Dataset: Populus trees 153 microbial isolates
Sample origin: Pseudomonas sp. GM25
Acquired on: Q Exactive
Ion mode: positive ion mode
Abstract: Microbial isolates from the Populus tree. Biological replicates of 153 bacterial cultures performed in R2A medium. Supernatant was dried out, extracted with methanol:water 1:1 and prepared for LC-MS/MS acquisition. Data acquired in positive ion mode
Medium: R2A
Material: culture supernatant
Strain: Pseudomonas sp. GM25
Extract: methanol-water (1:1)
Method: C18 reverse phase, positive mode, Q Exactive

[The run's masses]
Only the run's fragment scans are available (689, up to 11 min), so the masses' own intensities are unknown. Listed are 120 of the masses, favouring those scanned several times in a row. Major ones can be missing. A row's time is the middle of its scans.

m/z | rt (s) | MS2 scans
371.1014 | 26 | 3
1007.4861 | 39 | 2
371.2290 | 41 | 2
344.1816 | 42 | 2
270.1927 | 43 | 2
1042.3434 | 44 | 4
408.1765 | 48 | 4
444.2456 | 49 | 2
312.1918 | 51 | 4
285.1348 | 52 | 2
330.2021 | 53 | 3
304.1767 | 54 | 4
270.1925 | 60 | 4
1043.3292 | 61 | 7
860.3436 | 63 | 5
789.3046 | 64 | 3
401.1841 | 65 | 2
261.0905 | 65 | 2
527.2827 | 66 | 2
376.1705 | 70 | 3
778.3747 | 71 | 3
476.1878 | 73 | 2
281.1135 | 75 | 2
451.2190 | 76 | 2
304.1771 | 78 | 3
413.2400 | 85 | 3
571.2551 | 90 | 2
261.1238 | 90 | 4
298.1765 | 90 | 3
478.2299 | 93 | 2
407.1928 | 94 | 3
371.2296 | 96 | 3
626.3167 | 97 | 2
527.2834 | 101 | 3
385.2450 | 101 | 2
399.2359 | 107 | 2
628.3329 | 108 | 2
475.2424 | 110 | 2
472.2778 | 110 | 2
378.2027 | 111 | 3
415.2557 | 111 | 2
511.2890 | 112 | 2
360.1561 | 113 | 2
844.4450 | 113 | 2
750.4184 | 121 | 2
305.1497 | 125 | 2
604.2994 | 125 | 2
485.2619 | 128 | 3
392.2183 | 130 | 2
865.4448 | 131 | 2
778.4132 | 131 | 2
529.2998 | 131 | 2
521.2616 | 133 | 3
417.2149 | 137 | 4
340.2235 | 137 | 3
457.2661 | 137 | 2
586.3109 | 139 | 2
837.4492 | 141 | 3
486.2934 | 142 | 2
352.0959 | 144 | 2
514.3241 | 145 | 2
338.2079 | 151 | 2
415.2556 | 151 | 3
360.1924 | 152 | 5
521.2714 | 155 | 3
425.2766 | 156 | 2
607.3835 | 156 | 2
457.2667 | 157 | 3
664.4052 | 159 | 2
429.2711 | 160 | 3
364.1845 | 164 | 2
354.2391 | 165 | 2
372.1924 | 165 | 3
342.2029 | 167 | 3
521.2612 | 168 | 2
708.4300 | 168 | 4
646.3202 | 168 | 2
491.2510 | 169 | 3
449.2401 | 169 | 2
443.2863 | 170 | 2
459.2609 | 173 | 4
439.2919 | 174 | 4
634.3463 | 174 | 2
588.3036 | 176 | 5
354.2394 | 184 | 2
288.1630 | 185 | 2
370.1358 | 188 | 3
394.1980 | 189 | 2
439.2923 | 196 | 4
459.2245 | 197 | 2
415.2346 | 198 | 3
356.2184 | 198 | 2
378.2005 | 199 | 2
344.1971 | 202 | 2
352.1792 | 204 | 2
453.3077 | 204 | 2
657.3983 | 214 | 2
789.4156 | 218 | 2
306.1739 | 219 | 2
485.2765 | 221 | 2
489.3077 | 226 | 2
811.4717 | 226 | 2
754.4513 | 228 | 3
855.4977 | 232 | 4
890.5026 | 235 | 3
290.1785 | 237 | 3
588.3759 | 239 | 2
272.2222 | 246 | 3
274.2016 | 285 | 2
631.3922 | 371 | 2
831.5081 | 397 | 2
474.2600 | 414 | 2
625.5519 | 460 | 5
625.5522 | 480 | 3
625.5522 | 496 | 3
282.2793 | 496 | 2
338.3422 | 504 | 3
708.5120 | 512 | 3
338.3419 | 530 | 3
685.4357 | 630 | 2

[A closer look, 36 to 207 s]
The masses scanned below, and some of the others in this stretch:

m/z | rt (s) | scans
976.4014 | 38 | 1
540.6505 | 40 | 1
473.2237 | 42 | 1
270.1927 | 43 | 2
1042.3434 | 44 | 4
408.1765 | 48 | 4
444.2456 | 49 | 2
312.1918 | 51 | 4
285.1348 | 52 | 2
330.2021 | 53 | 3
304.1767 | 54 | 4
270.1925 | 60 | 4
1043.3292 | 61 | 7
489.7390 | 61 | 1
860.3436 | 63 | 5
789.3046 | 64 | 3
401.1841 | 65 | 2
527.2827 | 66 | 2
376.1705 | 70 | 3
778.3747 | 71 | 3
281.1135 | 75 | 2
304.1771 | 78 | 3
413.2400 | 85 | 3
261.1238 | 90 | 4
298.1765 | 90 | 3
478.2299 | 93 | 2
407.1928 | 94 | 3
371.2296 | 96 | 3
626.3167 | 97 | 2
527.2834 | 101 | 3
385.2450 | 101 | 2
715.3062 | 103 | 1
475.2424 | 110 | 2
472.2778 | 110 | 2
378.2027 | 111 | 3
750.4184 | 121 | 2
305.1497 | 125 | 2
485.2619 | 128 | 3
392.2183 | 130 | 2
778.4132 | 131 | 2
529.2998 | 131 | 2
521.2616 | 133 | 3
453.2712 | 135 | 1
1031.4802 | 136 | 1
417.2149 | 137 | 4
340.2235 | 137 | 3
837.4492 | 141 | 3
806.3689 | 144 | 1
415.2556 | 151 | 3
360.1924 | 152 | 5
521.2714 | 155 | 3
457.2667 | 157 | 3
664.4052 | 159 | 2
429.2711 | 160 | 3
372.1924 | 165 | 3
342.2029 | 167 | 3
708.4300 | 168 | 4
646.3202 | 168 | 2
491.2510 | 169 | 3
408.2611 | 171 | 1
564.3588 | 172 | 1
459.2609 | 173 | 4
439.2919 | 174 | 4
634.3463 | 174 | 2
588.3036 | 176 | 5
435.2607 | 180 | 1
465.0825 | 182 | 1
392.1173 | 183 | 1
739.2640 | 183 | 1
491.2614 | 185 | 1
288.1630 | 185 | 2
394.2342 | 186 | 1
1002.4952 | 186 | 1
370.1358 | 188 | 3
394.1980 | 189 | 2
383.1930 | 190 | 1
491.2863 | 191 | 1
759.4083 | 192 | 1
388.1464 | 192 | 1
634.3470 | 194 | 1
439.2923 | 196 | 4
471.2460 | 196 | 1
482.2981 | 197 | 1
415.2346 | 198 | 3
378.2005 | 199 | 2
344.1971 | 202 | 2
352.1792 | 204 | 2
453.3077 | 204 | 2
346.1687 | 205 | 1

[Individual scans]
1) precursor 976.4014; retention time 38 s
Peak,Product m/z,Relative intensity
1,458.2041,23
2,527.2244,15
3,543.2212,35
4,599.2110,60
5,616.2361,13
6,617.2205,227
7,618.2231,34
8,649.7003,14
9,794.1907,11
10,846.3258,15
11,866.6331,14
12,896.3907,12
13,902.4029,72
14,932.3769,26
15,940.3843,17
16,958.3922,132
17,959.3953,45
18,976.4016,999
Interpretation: Mass differences fit H2O to 958.3922, C2H2O3 to 902.4029.

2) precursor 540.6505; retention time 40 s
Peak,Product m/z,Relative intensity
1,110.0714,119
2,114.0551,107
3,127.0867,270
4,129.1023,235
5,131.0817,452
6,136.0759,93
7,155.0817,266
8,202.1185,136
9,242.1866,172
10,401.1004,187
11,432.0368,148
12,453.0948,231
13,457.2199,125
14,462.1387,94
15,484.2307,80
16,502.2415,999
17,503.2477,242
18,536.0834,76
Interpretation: Small ions: 155.0817 C7H11N2O2+, 131.0817 C5H11N2O2+, 127.0867 C6H11N2O+, 114.0551 C5H8NO2+, 110.0714 C5H8N3+.

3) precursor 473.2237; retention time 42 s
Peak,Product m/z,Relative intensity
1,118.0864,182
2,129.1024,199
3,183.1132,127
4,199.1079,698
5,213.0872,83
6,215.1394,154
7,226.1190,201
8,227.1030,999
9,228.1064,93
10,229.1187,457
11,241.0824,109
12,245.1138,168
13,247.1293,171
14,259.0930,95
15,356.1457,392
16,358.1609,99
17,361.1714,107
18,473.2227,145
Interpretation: Ion C20H33N4O9+, likely [M+H]+ of C20H32N4O9; structure open. This scan alone may not settle the call.

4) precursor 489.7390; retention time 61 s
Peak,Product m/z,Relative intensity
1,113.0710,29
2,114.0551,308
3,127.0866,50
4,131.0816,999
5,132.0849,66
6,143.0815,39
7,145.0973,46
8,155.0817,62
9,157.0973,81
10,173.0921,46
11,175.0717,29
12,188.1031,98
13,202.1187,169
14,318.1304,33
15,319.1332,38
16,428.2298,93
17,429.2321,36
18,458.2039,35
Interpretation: Small ions: 157.0973 C7H13N2O2+, 155.0817 C7H11N2O2+, 131.0816 C5H11N2O2+, 114.0551 C5H8NO2+.

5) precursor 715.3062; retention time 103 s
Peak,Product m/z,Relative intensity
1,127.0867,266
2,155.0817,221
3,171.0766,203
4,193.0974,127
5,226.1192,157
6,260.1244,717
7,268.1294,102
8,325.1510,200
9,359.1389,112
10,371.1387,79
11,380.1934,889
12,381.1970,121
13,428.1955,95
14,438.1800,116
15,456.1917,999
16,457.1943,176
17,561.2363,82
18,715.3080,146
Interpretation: Fragment formulas: 268.1294 C12H18N3O4+, 260.1244 C10H18N3O5+, 226.1192 C10H16N3O3+, 171.0766 C7H11N2O3+, 155.0817 C7H11N2O2+, 127.0867 C6H11N2O+. Ion C29H47N8O11S+, likely [M+H]+ of C29H46N8O11S; structure open.

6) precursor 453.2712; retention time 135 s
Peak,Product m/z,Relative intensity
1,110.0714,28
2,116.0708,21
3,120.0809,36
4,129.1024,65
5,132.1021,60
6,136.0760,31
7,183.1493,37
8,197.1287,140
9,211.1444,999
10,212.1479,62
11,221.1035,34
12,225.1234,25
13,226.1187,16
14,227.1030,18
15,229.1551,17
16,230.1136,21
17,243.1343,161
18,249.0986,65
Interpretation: Assigned ions: 243.1343 C11H19N2O4+, 211.1444 C11H19N2O2+. Ion formula probably C22H37N4O6+.

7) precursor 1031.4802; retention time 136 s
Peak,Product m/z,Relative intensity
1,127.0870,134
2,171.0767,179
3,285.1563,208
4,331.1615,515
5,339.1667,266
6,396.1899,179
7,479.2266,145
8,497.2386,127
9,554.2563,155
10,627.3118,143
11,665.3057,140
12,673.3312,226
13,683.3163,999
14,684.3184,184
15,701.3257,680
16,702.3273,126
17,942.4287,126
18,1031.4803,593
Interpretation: Small ions: 171.0767 C7H11N2O3+, 127.0870 C6H11N2O+.

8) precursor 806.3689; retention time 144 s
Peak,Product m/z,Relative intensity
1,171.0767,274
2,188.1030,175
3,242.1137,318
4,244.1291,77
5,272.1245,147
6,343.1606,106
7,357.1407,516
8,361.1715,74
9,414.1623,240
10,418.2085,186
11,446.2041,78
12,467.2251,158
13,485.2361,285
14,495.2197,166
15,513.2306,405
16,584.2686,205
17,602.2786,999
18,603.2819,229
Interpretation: Small ions: 171.0767 C7H11N2O3+.

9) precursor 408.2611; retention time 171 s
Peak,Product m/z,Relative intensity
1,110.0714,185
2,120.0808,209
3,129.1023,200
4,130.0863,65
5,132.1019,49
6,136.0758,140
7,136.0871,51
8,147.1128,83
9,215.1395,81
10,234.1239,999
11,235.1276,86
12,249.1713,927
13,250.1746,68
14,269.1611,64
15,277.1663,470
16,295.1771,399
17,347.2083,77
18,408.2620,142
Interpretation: Ion C20H34N5O4+, likely [M+H]+ of C20H33N5O4; structure open.

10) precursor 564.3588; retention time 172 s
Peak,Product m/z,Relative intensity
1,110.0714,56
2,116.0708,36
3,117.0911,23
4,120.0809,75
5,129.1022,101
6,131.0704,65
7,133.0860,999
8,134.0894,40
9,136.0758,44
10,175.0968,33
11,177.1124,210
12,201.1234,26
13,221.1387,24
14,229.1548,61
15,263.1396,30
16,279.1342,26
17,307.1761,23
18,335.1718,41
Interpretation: Peaks explained: 177.1124 C8H17O4+, 133.0860 C6H13O3+. Likely dodecaethylene glycol, OCCOCCOCCOCCOCCOCCOCCOCCOCCOCCOCCOCCO (C24H50O13, [M+NH4]+). Class: Organooxygen compounds.
Structure candidates for C24H50O13 [M+NH4]+, most likely first: dodecaethylene glycol, OCCOCCOCCOCCOCCOCCOCCOCCOCCOCCOCCOCCO 0.86; something else 0.14

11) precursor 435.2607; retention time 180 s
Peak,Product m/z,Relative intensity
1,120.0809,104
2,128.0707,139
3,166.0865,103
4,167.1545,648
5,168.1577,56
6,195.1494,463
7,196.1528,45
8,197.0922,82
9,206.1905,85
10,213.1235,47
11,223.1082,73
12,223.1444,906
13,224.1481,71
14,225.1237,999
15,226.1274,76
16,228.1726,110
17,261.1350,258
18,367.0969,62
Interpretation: Ion C22H35N4O5+, likely [M+H]+ of C22H34N4O5; structure open.

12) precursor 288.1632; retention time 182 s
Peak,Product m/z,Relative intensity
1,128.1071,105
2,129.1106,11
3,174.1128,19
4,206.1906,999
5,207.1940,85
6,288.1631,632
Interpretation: Formula candidates: C14H26NO3S+ 0.68. Top candidate: [M+H]+ of C14H25NO3S. Assuming C14H26NO3S+: fragments: 206.1906 C14H24N+, 128.1071 C7H14NO+.

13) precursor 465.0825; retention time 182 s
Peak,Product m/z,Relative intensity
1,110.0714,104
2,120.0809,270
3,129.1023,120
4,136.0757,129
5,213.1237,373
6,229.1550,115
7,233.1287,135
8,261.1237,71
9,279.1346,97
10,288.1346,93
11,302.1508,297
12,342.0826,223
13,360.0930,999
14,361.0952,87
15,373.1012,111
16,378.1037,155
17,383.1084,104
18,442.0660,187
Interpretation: Small ions: 136.0757 C8H10NO+, 120.0809 C8H10N+, 110.0714 C5H8N3+. Commonly read as 120.0809 (phenylalanine immonium), though other structures fit.

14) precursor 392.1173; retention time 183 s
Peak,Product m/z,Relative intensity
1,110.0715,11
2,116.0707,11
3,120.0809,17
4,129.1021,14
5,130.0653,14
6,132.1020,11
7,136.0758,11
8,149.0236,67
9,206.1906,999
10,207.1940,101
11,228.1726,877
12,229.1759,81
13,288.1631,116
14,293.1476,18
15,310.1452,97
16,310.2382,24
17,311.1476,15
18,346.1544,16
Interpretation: Ion formula probably C14H27NNaO6S2+.

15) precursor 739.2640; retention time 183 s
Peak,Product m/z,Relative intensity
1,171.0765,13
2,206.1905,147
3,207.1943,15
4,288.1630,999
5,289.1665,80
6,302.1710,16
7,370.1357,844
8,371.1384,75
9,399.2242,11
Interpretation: Possibly a dimer of the ion at 370.1357. Formula candidates: C25H48N4O19P+ 0.21.

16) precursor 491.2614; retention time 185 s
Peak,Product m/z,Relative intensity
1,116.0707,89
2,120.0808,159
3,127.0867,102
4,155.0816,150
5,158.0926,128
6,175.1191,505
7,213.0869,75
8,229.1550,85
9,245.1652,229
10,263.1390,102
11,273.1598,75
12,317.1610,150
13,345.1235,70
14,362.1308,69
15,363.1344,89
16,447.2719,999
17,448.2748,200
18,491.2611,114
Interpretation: Fragment formulas: 447.2719 C22H35N6O4+, 245.1652 C15H21N2O+, 175.1191 C6H15N4O2+, 120.0808 C8H10N+. Ion C23H35N6O6+, likely [M+H]+ of C23H34N6O6; structure open.

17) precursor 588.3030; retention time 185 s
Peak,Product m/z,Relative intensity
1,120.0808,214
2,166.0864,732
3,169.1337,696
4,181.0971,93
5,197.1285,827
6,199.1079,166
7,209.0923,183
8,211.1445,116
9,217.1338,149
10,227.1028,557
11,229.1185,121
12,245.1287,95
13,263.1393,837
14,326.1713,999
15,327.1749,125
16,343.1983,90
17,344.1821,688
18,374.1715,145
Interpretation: Fragments: 326.1713 C15H24N3O5+, 263.1393 C14H19N2O3+, 197.1285 C10H17N2O2+, 166.0864 C9H12NO2+. [M+H]+ of C29H41N5O8; probably CC(C)C(NC(=O)C1CCCN1)C(=O)NC(CCC(=O)O)C(=O)N1CCCC1C(=O)NC(Cc1ccccc1)C(=O)O or a near isomer. Class: Polypeptides.

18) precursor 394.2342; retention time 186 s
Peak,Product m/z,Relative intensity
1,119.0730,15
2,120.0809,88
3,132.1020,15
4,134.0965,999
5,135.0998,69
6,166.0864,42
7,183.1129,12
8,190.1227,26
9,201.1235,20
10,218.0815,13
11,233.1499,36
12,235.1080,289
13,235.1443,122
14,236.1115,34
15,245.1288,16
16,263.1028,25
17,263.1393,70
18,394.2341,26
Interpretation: Assigned ions: 235.1443 C13H19N2O2+, 235.1080 C12H15N2O3+, 134.0965 C9H12N+, 120.0809 C8H10N+. Ion C20H32N3O5+, likely [M+H]+ of C20H31N3O5; structure open.

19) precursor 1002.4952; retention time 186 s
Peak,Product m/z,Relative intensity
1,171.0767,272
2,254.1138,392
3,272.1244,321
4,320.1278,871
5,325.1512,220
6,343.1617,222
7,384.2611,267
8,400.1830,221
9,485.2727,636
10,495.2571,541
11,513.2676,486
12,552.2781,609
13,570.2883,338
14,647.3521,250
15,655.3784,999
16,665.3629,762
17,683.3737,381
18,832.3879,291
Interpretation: Ion formula probably C42H72N11O15S+.

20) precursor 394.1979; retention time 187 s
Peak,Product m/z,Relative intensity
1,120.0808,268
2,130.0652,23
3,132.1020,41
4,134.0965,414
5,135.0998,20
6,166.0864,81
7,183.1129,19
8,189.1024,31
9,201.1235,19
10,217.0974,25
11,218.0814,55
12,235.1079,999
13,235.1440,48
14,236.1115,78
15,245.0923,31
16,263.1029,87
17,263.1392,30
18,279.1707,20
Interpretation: Peaks explained: 263.1029 C13H15N2O4+, 235.1079 C12H15N2O3+, 218.0814 C12H12NO3+, 166.0864 C9H12NO2+, 134.0965 C9H12N+, 120.0808 C8H10N+. Ion C19H28N3O6+, likely [M+H]+ of C19H27N3O6; structure open.
Structure candidates for C19H27N3O6 [M+H]+, most likely first: Asp-Phe-Leu, CC(C)CC(NC(=O)C(Cc1ccccc1)NC(=O)C(N)CC(=O)O)C(=O)O 0.11; Asp-Phe-Ile, CCC(C)C(NC(=O)C(Cc1ccccc1)NC(=O)C(N)CC(=O)O)C(=O)O 0.08; something else 0.81

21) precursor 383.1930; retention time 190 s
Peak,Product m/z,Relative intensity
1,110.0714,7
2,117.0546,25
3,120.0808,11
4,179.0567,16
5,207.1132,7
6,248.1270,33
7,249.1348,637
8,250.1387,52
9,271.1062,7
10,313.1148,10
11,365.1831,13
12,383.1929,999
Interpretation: Formula candidates: C17H27N4O6+ 0.46.

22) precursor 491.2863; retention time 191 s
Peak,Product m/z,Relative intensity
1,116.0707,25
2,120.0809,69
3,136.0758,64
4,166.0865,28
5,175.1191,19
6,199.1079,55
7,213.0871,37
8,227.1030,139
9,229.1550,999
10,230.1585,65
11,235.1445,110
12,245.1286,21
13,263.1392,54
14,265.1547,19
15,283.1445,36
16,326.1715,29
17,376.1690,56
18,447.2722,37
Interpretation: Ion C25H39N4O6+, likely [M+H]+ of C25H38N4O6; structure open.

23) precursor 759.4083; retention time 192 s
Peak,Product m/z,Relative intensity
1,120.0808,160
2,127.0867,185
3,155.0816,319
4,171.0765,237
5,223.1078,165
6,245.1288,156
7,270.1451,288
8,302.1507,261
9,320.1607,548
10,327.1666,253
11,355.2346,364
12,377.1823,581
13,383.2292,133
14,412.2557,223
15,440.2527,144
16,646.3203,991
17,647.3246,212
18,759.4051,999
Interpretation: Small ions: 171.0765 C7H11N2O3+, 155.0816 C7H11N2O2+, 127.0867 C6H11N2O+, 120.0808 C8H10N+. Commonly read as 120.0808 (phenylalanine immonium), though other structures fit.

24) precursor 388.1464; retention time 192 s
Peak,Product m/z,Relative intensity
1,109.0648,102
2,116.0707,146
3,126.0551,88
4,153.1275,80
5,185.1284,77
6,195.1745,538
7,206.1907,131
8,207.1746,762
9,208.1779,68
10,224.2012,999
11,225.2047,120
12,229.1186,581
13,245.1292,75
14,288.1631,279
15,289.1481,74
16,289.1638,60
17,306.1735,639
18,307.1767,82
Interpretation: Small ions: 153.1275 C10H17O+, 126.0551 C6H8NO2+, 116.0707 C5H10NO2+, 109.0648 C7H9O+.

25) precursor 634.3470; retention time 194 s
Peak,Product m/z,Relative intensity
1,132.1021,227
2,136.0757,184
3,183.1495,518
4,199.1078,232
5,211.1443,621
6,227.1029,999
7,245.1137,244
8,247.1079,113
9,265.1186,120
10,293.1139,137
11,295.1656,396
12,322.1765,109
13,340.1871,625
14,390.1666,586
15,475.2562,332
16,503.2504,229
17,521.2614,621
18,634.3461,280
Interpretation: Peaks explained: 521.2614 C25H37N4O8+, 390.1666 C19H24N3O6+, 340.1871 C16H26N3O5+, 227.1029 C10H15N2O4+, 211.1443 C11H19N2O2+, 183.1495 C10H19N2O+. Tentatively CCC(C)C(NC(=O)C(Cc1ccc(O)cc1)NC(=O)C(CC(C)C)NC(=O)C1CCCN1C(=O)C(N)CCC(=O)O)C(=O)O or a related isomer (C31H47N5O9, [M+H]+). Class: Polypeptides.

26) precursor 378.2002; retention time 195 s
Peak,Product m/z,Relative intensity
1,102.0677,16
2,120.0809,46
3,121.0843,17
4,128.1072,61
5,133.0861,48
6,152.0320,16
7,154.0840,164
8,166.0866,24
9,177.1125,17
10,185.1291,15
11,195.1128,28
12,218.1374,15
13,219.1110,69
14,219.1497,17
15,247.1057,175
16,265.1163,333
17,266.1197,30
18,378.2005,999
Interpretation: Ion C17H29N3NaO5+, likely [M+Na]+ of C17H29N3O5; structure open.

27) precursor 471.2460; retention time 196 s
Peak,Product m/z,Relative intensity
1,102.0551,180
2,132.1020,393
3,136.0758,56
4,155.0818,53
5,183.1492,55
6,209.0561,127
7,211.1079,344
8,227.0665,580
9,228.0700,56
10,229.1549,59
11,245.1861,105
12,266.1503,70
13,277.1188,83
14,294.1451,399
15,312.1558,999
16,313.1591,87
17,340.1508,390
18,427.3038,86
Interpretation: Peaks explained: 340.1508 C15H22N3O6+, 312.1558 C14H22N3O5+, 294.1451 C14H20N3O4+, 227.0665 C9H11N2O5+, 211.1079 C10H15N2O3+, 132.1020 C6H14NO2+. Ion formula probably C21H35N4O8+.

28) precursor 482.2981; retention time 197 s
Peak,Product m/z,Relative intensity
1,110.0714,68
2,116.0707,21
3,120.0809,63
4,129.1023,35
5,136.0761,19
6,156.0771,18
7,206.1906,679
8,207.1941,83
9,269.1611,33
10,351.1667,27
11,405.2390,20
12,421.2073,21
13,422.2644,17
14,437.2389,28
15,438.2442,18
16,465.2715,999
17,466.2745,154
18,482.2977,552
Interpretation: Ion formula probably C23H40N5O6+. This spectrum alone may not be enough to confirm it.

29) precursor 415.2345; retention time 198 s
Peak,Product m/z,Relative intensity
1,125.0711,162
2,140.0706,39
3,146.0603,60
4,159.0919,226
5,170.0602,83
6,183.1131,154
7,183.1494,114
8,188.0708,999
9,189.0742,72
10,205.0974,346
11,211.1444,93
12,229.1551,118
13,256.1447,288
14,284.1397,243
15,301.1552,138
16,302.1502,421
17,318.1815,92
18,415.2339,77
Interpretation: Tentatively CCC(C)C(NC(=O)C(Cc1c[nH]c2ccccc12)NC(=O)C1CCCN1)C(=O)O or a related isomer (C22H30N4O4, [M+H]+). Class: Carboxylic acids and derivatives.

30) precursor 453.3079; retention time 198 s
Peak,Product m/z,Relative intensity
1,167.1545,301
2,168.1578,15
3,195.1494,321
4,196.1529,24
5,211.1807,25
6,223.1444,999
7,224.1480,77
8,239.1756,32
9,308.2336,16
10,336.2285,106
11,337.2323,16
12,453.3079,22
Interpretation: Ion C23H41N4O5+, likely [M+H]+ of C23H40N4O5; structure open.

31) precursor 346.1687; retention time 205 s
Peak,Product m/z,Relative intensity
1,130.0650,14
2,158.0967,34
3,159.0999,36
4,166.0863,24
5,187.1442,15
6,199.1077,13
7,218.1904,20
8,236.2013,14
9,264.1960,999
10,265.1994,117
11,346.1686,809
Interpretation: Formula candidates: C16H28NO5S+ 0.27.

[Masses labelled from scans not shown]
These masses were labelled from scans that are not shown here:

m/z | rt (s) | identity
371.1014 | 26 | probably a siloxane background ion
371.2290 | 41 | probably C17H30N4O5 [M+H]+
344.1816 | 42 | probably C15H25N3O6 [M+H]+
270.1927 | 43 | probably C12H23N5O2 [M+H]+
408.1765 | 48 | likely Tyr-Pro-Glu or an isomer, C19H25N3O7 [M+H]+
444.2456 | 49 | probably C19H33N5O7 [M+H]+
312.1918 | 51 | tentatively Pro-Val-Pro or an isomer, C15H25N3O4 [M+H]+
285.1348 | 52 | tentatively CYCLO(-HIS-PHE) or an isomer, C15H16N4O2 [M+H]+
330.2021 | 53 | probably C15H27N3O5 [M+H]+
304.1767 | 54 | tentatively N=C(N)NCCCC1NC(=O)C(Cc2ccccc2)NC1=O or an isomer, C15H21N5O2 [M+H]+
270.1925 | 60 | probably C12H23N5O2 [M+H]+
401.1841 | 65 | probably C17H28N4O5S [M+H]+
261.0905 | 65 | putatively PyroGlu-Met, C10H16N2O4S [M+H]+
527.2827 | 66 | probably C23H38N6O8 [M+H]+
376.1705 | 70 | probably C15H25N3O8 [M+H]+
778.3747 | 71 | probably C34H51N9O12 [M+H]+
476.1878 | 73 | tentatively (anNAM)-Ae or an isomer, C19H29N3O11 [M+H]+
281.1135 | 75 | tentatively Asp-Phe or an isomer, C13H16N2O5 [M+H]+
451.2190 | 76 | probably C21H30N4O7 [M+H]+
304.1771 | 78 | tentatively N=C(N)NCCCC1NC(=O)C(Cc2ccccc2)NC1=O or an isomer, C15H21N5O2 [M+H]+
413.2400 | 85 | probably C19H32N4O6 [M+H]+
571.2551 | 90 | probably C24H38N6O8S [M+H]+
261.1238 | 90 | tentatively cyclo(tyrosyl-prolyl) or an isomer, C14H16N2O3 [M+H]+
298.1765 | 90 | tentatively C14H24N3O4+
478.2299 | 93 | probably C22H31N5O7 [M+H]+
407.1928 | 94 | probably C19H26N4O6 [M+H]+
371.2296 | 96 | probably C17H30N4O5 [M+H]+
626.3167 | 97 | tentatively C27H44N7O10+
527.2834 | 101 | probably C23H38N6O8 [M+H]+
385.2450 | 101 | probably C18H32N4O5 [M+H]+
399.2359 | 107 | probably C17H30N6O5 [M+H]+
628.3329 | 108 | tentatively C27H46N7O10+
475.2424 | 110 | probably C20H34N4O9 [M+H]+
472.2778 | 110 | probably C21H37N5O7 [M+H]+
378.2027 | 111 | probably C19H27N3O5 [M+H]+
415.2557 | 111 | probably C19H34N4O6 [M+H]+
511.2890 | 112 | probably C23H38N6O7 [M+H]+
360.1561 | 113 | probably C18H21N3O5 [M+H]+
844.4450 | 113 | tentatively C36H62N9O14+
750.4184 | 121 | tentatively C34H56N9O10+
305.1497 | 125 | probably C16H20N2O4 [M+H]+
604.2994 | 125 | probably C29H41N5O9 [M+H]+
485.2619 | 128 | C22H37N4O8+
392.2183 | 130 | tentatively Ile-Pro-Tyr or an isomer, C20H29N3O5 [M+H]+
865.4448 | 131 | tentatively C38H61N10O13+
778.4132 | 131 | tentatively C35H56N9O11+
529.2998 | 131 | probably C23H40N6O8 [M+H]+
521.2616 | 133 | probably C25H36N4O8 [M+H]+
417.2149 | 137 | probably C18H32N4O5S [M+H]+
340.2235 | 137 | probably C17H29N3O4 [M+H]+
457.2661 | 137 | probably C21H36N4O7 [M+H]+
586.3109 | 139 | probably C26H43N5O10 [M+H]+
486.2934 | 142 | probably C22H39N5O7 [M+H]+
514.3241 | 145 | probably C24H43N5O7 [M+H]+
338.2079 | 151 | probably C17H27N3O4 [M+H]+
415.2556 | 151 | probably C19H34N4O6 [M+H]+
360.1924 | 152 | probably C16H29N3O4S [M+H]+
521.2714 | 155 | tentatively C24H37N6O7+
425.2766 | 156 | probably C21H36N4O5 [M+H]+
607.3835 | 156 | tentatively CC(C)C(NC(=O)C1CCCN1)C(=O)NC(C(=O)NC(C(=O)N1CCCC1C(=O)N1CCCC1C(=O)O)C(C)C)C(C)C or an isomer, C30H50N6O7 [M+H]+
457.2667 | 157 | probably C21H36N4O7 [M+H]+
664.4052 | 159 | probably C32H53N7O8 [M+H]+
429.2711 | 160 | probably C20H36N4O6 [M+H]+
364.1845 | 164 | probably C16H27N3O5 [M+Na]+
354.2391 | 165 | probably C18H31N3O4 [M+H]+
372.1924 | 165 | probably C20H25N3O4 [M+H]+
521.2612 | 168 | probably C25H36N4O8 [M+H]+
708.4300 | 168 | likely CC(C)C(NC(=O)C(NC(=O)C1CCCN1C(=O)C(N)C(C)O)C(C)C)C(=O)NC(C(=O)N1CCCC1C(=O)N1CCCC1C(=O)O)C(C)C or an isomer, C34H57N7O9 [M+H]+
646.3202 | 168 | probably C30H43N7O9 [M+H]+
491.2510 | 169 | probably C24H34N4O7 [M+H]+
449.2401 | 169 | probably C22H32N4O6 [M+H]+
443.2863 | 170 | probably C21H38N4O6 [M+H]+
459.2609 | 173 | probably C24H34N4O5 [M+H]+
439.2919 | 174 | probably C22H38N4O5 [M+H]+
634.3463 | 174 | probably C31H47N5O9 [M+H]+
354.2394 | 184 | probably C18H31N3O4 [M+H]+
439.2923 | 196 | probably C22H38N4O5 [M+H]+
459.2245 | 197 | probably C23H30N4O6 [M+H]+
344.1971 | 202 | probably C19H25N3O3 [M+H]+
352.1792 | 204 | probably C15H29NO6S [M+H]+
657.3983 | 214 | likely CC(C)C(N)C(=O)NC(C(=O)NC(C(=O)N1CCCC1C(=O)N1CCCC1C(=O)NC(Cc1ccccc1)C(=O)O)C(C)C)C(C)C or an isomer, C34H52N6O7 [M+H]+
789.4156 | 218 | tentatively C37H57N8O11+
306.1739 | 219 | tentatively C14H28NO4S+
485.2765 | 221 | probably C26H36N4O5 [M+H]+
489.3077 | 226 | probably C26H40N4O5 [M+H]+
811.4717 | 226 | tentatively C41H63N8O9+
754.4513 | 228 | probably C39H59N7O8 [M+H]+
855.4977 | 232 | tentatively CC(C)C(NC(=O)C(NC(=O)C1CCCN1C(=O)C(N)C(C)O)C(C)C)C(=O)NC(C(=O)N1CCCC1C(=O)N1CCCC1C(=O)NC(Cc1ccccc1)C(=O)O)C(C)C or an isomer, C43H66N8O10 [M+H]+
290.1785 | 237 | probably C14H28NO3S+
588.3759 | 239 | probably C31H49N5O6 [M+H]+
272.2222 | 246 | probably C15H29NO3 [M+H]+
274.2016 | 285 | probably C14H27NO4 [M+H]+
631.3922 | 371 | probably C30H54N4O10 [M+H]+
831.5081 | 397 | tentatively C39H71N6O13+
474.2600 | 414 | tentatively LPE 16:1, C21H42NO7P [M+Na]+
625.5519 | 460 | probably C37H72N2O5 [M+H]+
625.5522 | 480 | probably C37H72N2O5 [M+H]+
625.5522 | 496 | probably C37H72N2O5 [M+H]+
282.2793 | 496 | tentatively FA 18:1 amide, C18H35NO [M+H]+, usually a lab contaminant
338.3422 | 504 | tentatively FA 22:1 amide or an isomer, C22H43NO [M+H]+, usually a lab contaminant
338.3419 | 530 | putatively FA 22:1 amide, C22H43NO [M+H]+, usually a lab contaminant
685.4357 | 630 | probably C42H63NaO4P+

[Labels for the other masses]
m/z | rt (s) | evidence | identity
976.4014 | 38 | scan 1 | unassigned
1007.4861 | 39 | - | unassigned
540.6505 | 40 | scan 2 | unassigned
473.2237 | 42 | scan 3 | probably C20H32N4O9 [M+H]+
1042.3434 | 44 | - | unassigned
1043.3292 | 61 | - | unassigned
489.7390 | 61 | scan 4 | unassigned
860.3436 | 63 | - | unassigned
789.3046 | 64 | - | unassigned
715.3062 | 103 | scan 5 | probably C29H46N8O11S [M+H]+
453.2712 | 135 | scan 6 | tentatively C22H37N4O6+
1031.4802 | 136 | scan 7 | unassigned
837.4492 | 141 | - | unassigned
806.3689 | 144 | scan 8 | unassigned
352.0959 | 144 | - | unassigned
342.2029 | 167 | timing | probably [M+H]+ of the molecule that gives 364.1845 (C16H27N3O5)
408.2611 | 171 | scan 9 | probably C20H33N5O4 [M+H]+
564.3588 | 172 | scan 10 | likely dodecaethylene glycol, C24H50O13 [M+NH4]+, usually a lab contaminant
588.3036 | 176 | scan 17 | likely CC(C)C(NC(=O)C1CCCN1)C(=O)NC(CCC(=O)O)C(=O)N1CCCC1C(=O)NC(Cc1ccccc1)C(=O)O or an isomer, C29H41N5O8 [M+H]+
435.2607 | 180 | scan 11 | probably C22H34N4O5 [M+H]+
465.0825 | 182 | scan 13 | unassigned
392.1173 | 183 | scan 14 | tentatively C14H27NNaO6S2+
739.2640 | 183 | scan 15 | unassigned
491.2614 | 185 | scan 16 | probably C23H34N6O6 [M+H]+
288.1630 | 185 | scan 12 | unassigned
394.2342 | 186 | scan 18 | probably C20H31N3O5 [M+H]+
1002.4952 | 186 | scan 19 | tentatively C42H72N11O15S+
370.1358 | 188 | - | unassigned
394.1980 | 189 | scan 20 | probably C19H27N3O6 [M+H]+
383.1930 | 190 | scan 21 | unassigned
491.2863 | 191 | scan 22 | probably C25H38N4O6 [M+H]+
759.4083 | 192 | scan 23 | unassigned
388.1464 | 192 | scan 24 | unassigned
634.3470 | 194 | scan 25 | tentatively CCC(C)C(NC(=O)C(Cc1ccc(O)cc1)NC(=O)C(CC(C)C)NC(=O)C1CCCN1C(=O)C(N)CCC(=O)O)C(=O)O or an isomer, C31H47N5O9 [M+H]+
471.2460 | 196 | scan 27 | tentatively C21H35N4O8+
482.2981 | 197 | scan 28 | tentatively C23H40N5O6+
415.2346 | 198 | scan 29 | tentatively CCC(C)C(NC(=O)C(Cc1c[nH]c2ccccc12)NC(=O)C1CCCN1)C(=O)O or an isomer, C22H30N4O4 [M+H]+
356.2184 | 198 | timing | probably [M+H]+ of the molecule that gives 378.2005 (C17H29N3O5)
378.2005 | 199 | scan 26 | probably C17H29N3O5 [M+Na]+
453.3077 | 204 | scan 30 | probably C23H40N4O5 [M+H]+
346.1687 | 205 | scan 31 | unassigned
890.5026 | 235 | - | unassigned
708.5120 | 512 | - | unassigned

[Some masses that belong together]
- At 164 s, 2 masses probably come from one molecule, C16H27N3O5: 364.1845 [M+Na]+ and 342.2029 [M+H]+.
- At 199 s, 2 masses probably come from one molecule, C17H29N3O5: 378.2005 [M+Na]+ and 356.2184 [M+H]+.